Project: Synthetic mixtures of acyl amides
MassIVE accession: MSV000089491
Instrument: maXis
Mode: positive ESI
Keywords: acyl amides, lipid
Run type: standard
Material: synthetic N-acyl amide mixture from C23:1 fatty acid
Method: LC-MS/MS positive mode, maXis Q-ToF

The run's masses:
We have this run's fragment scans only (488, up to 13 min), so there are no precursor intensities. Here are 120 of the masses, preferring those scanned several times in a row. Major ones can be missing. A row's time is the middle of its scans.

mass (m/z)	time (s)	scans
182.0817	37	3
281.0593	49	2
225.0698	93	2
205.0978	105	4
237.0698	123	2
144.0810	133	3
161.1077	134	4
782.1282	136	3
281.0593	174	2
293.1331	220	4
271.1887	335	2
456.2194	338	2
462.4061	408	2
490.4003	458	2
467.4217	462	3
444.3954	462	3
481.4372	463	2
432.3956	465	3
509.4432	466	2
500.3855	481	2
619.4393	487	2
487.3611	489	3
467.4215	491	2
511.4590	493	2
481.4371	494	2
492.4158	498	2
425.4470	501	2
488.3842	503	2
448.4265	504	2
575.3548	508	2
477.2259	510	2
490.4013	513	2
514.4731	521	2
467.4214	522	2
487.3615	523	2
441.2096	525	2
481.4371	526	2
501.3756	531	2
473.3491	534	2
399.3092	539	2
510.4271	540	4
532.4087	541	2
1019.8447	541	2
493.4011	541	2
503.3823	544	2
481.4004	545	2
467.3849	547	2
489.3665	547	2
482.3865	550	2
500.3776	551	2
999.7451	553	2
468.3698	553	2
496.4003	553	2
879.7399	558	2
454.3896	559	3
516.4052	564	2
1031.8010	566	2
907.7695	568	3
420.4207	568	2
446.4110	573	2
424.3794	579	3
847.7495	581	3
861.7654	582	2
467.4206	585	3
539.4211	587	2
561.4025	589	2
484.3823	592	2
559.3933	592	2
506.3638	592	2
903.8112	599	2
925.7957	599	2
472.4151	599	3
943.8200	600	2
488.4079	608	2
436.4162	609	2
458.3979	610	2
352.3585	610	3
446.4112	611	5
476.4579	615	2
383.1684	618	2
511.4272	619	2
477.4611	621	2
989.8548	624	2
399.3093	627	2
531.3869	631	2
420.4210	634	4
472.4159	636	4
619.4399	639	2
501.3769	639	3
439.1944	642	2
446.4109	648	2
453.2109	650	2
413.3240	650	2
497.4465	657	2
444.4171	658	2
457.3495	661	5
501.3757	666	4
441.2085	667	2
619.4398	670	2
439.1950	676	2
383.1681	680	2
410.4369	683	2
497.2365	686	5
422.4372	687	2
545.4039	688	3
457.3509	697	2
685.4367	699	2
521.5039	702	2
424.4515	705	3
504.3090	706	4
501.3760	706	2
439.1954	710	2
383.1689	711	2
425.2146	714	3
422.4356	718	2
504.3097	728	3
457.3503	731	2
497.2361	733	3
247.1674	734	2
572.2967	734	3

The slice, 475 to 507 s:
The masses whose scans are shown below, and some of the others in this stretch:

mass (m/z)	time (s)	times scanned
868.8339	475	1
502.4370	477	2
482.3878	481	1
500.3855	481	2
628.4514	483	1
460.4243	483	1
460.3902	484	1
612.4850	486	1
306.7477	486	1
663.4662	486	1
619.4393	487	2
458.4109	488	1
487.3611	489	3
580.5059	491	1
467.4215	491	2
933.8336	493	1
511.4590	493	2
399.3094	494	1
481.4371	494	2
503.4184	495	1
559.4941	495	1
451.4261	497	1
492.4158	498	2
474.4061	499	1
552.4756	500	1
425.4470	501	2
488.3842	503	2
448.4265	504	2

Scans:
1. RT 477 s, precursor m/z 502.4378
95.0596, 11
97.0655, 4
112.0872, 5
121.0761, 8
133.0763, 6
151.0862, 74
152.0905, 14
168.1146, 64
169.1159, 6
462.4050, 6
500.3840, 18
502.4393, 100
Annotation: Candidate ion formulas, none certain: C31H56N3O2+, score 0.44. Fragments with one fitting formula: 133.0763 C8H9N2+, 121.0761 C7H9N2+, 112.0872 C5H10N3+, 97.0655 C6H9O+.

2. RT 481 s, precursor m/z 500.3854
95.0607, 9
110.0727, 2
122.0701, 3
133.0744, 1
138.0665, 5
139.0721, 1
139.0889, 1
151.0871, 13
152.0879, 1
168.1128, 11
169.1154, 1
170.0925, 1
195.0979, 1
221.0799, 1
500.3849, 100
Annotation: Candidate ion formulas, none certain: C30H50N3O3+, score 0.32. Fragments with one fitting formula: 170.0925 C7H12N3O2+, 168.1128 C8H14N3O+, 151.0871 C8H11N2O+, 138.0665 C6H8N3O+, 95.0607 C5H7N2+.

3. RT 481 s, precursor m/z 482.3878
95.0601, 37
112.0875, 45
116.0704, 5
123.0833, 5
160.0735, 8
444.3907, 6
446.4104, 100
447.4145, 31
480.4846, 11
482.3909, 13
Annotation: Precursor loses HCl to 446.4104. Fragments with one fitting formula: 95.0601 C5H7N2+.

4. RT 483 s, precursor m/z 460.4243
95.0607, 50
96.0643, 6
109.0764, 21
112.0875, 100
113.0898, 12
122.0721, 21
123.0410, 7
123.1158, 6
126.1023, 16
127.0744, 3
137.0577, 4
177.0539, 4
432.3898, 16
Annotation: Fragments with one fitting formula: 126.1023 C6H12N3+, 112.0875 C5H10N3+, 109.0764 C6H9N2+, 95.0607 C5H7N2+.

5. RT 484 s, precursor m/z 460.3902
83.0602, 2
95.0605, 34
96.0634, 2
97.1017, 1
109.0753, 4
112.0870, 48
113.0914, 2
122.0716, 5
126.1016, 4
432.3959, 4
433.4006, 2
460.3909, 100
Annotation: Tentative composition C28H50N3O2+.
Peaks:
460.3909 = C28H50N3O2+ precursor
432.3959 = C27H50N3O+ (CO lost)
122.0716 = C6H8N3+
112.0870 = C5H10N3+
109.0753 = C6H9N2+
95.0605 = C5H7N2+

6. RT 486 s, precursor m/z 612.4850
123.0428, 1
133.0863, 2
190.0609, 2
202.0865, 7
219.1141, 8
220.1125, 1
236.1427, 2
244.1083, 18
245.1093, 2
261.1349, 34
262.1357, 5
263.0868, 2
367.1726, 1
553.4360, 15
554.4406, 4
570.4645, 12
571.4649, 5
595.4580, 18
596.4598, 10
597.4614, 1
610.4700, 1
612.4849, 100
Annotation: Precursor loses NH3 to 595.4580. Fragments with one fitting formula: 133.0863 C6H13O3+.

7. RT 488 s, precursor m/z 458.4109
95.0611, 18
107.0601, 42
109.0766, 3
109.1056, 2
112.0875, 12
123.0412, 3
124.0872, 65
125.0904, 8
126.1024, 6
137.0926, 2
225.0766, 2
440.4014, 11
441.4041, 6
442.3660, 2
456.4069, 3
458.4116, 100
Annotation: Ion formula C29H52N3O+; adduct and structure open.
Peaks:
440.4014 = C29H50N3+ (H2O lost)
126.1024 = C6H12N3+
124.0872 = C6H10N3+
112.0875 = C5H10N3+
109.0766 = C6H9N2+
107.0601 = C6H7N2+
95.0611 = C5H7N2+

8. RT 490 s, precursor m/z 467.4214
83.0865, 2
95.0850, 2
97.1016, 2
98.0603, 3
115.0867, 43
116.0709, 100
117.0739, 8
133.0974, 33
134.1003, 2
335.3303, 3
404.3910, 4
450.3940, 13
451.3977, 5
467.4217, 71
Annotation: Ion formula C28H55N2O3+; adduct and structure open. Likely class: Carboxylic acids and derivatives.
Peaks:
467.4217 = C28H55N2O3+ precursor
450.3940 = C28H52NO3+ (NH3 lost)
404.3910 = C27H50NO+ (CH5NO2 lost)
133.0974 = C5H13N2O2+
116.0709 = C5H10NO2+
115.0867 = C5H11N2O+

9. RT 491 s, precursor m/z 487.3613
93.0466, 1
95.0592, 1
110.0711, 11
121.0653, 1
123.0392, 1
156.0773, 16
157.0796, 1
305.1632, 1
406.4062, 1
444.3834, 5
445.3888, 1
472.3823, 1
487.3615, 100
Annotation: Fragments with one fitting formula: 156.0773 C6H10N3O2+, 121.0653 C8H9O+, 110.0711 C5H8N3+.

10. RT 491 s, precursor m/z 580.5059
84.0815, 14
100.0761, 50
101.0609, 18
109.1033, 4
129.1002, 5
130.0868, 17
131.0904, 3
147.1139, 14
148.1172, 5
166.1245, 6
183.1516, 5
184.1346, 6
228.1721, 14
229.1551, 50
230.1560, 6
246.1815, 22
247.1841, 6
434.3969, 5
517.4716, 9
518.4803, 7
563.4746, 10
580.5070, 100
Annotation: Tentative composition C34H66N3O4+.
Peaks:
580.5070 = C34H66N3O4+ precursor
518.4803 = C33H62N2O2+•
434.3969 = C23H52N3O4+ (C11H14 lost)
246.1815 = C11H24N3O3+
229.1551 = C11H21N2O3+
147.1139 = C6H15N2O2+
130.0868 = C6H12NO2+
101.0609 = C5H9O2+
100.0761 = C5H10NO+
84.0815 = C5H10N+

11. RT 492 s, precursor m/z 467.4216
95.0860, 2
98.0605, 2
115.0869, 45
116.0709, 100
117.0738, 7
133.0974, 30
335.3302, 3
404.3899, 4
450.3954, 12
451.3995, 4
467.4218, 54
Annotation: Ion formula C28H55N2O3+; adduct and structure open. Likely class: Carboxylic acids and derivatives.
Peaks:
467.4218 = C28H55N2O3+ precursor
450.3954 = C28H52NO3+ (NH3 lost)
133.0974 = C5H13N2O2+
116.0709 = C5H10NO2+
115.0869 = C5H11N2O+

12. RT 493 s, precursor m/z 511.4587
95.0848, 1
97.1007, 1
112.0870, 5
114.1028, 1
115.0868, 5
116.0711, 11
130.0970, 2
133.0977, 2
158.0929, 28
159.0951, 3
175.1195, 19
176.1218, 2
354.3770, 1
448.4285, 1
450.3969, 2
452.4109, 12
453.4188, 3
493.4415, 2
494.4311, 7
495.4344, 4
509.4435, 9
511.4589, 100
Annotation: Likely formula C29H58N4O3 ([M+H]+, ion C29H59N4O3+). Likely class: Carboxylic acids and derivatives.
Possible structures for C29H58N4O3 [M+H]+ (probability):
0.11 Arg-C23:0, CCCCCCCCCCCCCCCCCCCCCCC(=O)NC(CCCNC(=N)N)C(=O)O (in silico)
0.89 not listed
Peaks:
511.4589 = C29H59N4O3+ precursor
494.4311 = C29H56N3O3+ (NH3 lost)
452.4109 = C28H54NO3+ (CH5N3 lost)
448.4285 = C28H54N3O+ (CH5NO2 lost)
175.1195 = C6H15N4O2+
158.0929 = C6H12N3O2+
133.0977 = C5H13N2O2+
130.0970 = C5H12N3O+
116.0711 = C5H10NO2+
115.0868 = C5H11N2O+
114.1028 = C5H12N3+
112.0870 = C5H10N3+
97.1007 = C7H13+
95.0848 = C7H11+

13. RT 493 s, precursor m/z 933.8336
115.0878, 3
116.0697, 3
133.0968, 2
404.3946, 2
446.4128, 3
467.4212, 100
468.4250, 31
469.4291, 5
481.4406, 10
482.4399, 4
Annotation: Likely formula C28H54N2O3 ([2M+H]+, ion C56H109N4O6+). Likely class: Carboxylic acids and derivatives. This ion alone may not settle the call.
Peaks:
481.4406 = C34H57O+
467.4212 = C28H55N2O3+

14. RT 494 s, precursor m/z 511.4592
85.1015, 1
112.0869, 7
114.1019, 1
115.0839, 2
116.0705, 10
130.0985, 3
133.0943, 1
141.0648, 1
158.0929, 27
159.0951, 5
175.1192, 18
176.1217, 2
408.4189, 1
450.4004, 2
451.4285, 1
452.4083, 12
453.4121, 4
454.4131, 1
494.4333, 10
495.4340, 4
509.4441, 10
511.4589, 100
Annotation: Likely formula C29H58N4O3 ([M+H]+, ion C29H59N4O3+). Likely class: Carboxylic acids and derivatives.
Possible structures for C29H58N4O3 [M+H]+ (probability):
0.11 Arg-C23:0, CCCCCCCCCCCCCCCCCCCCCCC(=O)NC(CCCNC(=N)N)C(=O)O (in silico)
0.89 not listed
Peaks:
511.4589 = C29H59N4O3+ precursor
494.4333 = C29H56N3O3+ (NH3 lost)
451.4285 = C28H55N2O2+ (CH4N2O lost)
175.1192 = C6H15N4O2+
158.0929 = C6H12N3O2+
130.0985 = C5H12N3O+
116.0705 = C5H10NO2+
114.1019 = C5H12N3+
112.0869 = C5H10N3+
85.1015 = C6H13+

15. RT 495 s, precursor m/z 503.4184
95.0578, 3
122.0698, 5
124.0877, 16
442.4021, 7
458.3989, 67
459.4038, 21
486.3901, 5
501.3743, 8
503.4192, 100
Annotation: Likely formula C29H56N2O3 ([M+Na]+, ion C29H56N2NaO3+). Likely class: Carboxylic acids and derivatives.
Peaks:
503.4192 = C29H56N2NaO3+ precursor
458.3989 = C28H53NNaO2+ (CH3NO lost)
442.4021 = C28H53NNaO+ (CH3NO2 lost)
95.0578 = C3H8N2Na+

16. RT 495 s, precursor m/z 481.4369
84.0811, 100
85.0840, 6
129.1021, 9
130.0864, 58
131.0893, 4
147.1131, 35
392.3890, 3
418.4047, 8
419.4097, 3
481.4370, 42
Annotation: Appears at about the same time as scan 15, and together they fit one molecule, C29H56N2O3, as [M+Na]+ there and [M+H]+ here. So this ion is probably C29H57N2O3+.
Peaks:
481.4370 = C29H57N2O3+ precursor
418.4047 = C28H52NO+ (CH5NO2 lost)
147.1131 = C6H15N2O2+
130.0864 = C6H12NO2+
129.1021 = C6H13N2O+
84.0811 = C5H10N+

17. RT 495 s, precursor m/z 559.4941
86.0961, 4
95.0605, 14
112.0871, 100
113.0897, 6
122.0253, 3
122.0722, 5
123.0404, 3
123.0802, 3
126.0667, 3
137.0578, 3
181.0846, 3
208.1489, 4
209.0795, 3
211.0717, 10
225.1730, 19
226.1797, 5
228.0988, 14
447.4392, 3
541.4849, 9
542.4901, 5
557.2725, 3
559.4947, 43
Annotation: Candidate ion formulas, none certain: C34H63N4O2+, score 0.09. Fragments with one fitting formula: 112.0871 C5H10N3+, 95.0605 C5H7N2+.

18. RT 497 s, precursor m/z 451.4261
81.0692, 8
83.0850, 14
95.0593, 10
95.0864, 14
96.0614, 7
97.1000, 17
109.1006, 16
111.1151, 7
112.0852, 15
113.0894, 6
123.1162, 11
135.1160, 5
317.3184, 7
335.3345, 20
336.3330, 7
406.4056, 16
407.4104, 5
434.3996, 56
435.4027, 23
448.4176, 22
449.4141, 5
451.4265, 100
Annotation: Tentative composition C28H55N2O2+.

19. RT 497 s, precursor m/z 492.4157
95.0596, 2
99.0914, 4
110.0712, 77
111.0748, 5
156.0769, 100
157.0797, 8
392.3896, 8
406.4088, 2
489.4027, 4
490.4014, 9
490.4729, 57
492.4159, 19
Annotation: Likely CCCCCCCCCCCCCCCCCCCCCCC(=O)NC(Cc1ncc[nH]1)C(=O)O or a close isomer (C29H53N3O3, [M+H]+). Likely class: Carboxylic acids and derivatives.
Possible structures for C29H53N3O3 [M+H]+ (probability):
0.35 CCCCCCCCCCCCCCCCCCCCCCC(=O)NC(Cc1ncc[nH]1)C(=O)O
0.04 3-(1H-imidazol-5-yl)-2-(tricosanoylamino)propanoic acid, CCCCCCCCCCCCCCCCCCCCCCC(=O)NC(Cc1cnc[nH]1)C(=O)O (in silico)
0.61 not listed
Peaks:
492.4159 = C29H54N3O3+ precursor
392.3896 = C26H50NO+ (C3H4N2O2 lost)
156.0769 = C6H10N3O2+
110.0712 = C5H8N3+

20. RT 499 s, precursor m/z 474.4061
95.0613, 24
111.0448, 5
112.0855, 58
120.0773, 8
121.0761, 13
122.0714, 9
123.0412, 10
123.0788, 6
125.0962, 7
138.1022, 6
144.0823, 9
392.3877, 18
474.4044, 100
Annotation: Ion formula C29H52N3O2+; adduct and structure open. This ion alone may not settle the call.

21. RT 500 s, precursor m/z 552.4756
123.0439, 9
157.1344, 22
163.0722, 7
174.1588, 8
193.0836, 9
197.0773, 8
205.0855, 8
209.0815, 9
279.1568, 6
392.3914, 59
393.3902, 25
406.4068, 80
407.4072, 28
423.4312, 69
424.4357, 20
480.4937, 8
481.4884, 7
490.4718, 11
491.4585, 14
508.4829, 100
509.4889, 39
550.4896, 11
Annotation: Fragments with one fitting formula: 157.1344 C8H17N2O+, 123.0439 C7H7O2+.

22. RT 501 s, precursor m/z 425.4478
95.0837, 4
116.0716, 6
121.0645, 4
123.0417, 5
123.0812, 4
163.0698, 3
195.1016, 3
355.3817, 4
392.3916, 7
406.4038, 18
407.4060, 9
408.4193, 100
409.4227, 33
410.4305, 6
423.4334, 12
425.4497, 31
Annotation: Tentatively 9-amino-N-octadecylnonanamide, CCCCCCCCCCCCCCCCCCNC(=O)CCCCCCCCN or a related isomer (C27H56N2O, [M+H]+).
Peaks:
425.4497 = C27H57N2O+ precursor
408.4193 = C27H54NO+ (NH3 lost)
123.0812 = C8H11O+

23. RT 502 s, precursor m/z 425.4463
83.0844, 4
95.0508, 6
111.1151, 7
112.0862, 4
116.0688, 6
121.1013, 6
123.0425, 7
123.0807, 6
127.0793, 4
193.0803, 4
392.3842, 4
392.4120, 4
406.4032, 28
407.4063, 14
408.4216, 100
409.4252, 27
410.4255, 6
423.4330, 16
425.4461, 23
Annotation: Tentatively 9-amino-N-octadecylnonanamide, CCCCCCCCCCCCCCCCCCNC(=O)CCCCCCCCN or a related isomer (C27H56N2O, [M+H]+).
Peaks:
425.4461 = C27H57N2O+ precursor
408.4216 = C27H54NO+ (NH3 lost)
123.0807 = C8H11O+
121.1013 = C9H13+

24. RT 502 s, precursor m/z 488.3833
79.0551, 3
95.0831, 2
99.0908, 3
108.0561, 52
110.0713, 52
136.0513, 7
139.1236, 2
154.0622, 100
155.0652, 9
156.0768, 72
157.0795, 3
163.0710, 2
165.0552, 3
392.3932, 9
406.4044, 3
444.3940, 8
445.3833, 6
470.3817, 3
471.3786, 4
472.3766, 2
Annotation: Fragments with one fitting formula: 156.0768 C6H10N3O2+, 110.0713 C5H8N3+, 108.0561 C5H6N3+.

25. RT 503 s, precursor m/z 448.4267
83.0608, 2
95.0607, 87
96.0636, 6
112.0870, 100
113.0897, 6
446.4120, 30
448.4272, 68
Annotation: Likely formula C28H53N3O ([M+H]+, ion C28H54N3O+). Likely class: Fatty Acyls.
Possible structures for C28H53N3O [M+H]+ (probability):
0.10 histamine-C23:0, CCCCCCCCCCCCCCCCCCCCCCC(=O)NCCc1ncc[nH]1
0.90 not listed
Peaks:
448.4272 = C28H54N3O+ precursor
112.0870 = C5H10N3+
95.0607 = C5H7N2+

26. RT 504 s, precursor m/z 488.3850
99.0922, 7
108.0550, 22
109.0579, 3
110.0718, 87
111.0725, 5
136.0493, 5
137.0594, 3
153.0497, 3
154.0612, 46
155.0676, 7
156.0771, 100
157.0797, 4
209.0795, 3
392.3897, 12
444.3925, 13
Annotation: Fragments with one fitting formula: 156.0771 C6H10N3O2+, 154.0612 C6H8N3O2+, 110.0718 C5H8N3+, 99.0922 C5H11N2+.

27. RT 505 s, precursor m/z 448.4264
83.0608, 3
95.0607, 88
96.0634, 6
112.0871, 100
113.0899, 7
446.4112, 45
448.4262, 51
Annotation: Likely formula C28H53N3O ([M+H]+, ion C28H54N3O+). Likely class: Fatty Acyls.
Possible structures for C28H53N3O [M+H]+ (probability):
0.10 histamine-C23:0, CCCCCCCCCCCCCCCCCCCCCCC(=O)NCCc1ncc[nH]1
0.90 not listed
Peaks:
448.4262 = C28H54N3O+ precursor
112.0871 = C5H10N3+
95.0607 = C5H7N2+

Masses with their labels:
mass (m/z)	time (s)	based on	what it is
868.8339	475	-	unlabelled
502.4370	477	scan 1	unlabelled
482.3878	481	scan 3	unlabelled
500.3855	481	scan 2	unlabelled
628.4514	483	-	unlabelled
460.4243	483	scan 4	unlabelled
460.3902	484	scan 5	tentatively C28H50N3O2+
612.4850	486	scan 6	unlabelled
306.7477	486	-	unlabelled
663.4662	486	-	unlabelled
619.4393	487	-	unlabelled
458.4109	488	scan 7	C29H52N3O+
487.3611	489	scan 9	unlabelled
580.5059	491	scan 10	tentatively C34H66N3O4+
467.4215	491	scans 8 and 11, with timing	probably [M+H]+ of the molecule that gives 933.8336 (C28H54N2O3)
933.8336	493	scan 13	probably C28H54N2O3 [2M+H]+
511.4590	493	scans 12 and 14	probably C29H58N4O3 [M+H]+
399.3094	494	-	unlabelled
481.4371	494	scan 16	probably C29H56N2O3 [M+H]+
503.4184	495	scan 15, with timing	probably [M+Na]+ of the molecule that gives 481.4371 (C29H56N2O3)
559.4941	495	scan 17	unlabelled
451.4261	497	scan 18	tentatively C28H55N2O2+
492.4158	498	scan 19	likely CCCCCCCCCCCCCCCCCCCCCCC(=O)NC(Cc1ncc[nH]1)C(=O)O or an isomer, C29H53N3O3 [M+H]+
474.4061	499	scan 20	probably C29H52N3O2+
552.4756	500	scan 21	unlabelled
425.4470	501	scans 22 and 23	tentatively 9-amino-N-octadecylnonanamide or an isomer, C27H56N2O [M+H]+
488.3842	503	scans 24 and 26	unlabelled
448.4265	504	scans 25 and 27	probably C28H53N3O [M+H]+

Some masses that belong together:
- At 493 s, 2 masses probably come from one molecule, C28H54N2O3: 933.8336 [2M+H]+ and 467.4215 [M+H]+.
- At 494 s, 2 masses probably come from one molecule, C29H56N2O3: 481.4371 [M+H]+ and 503.4184 [M+Na]+.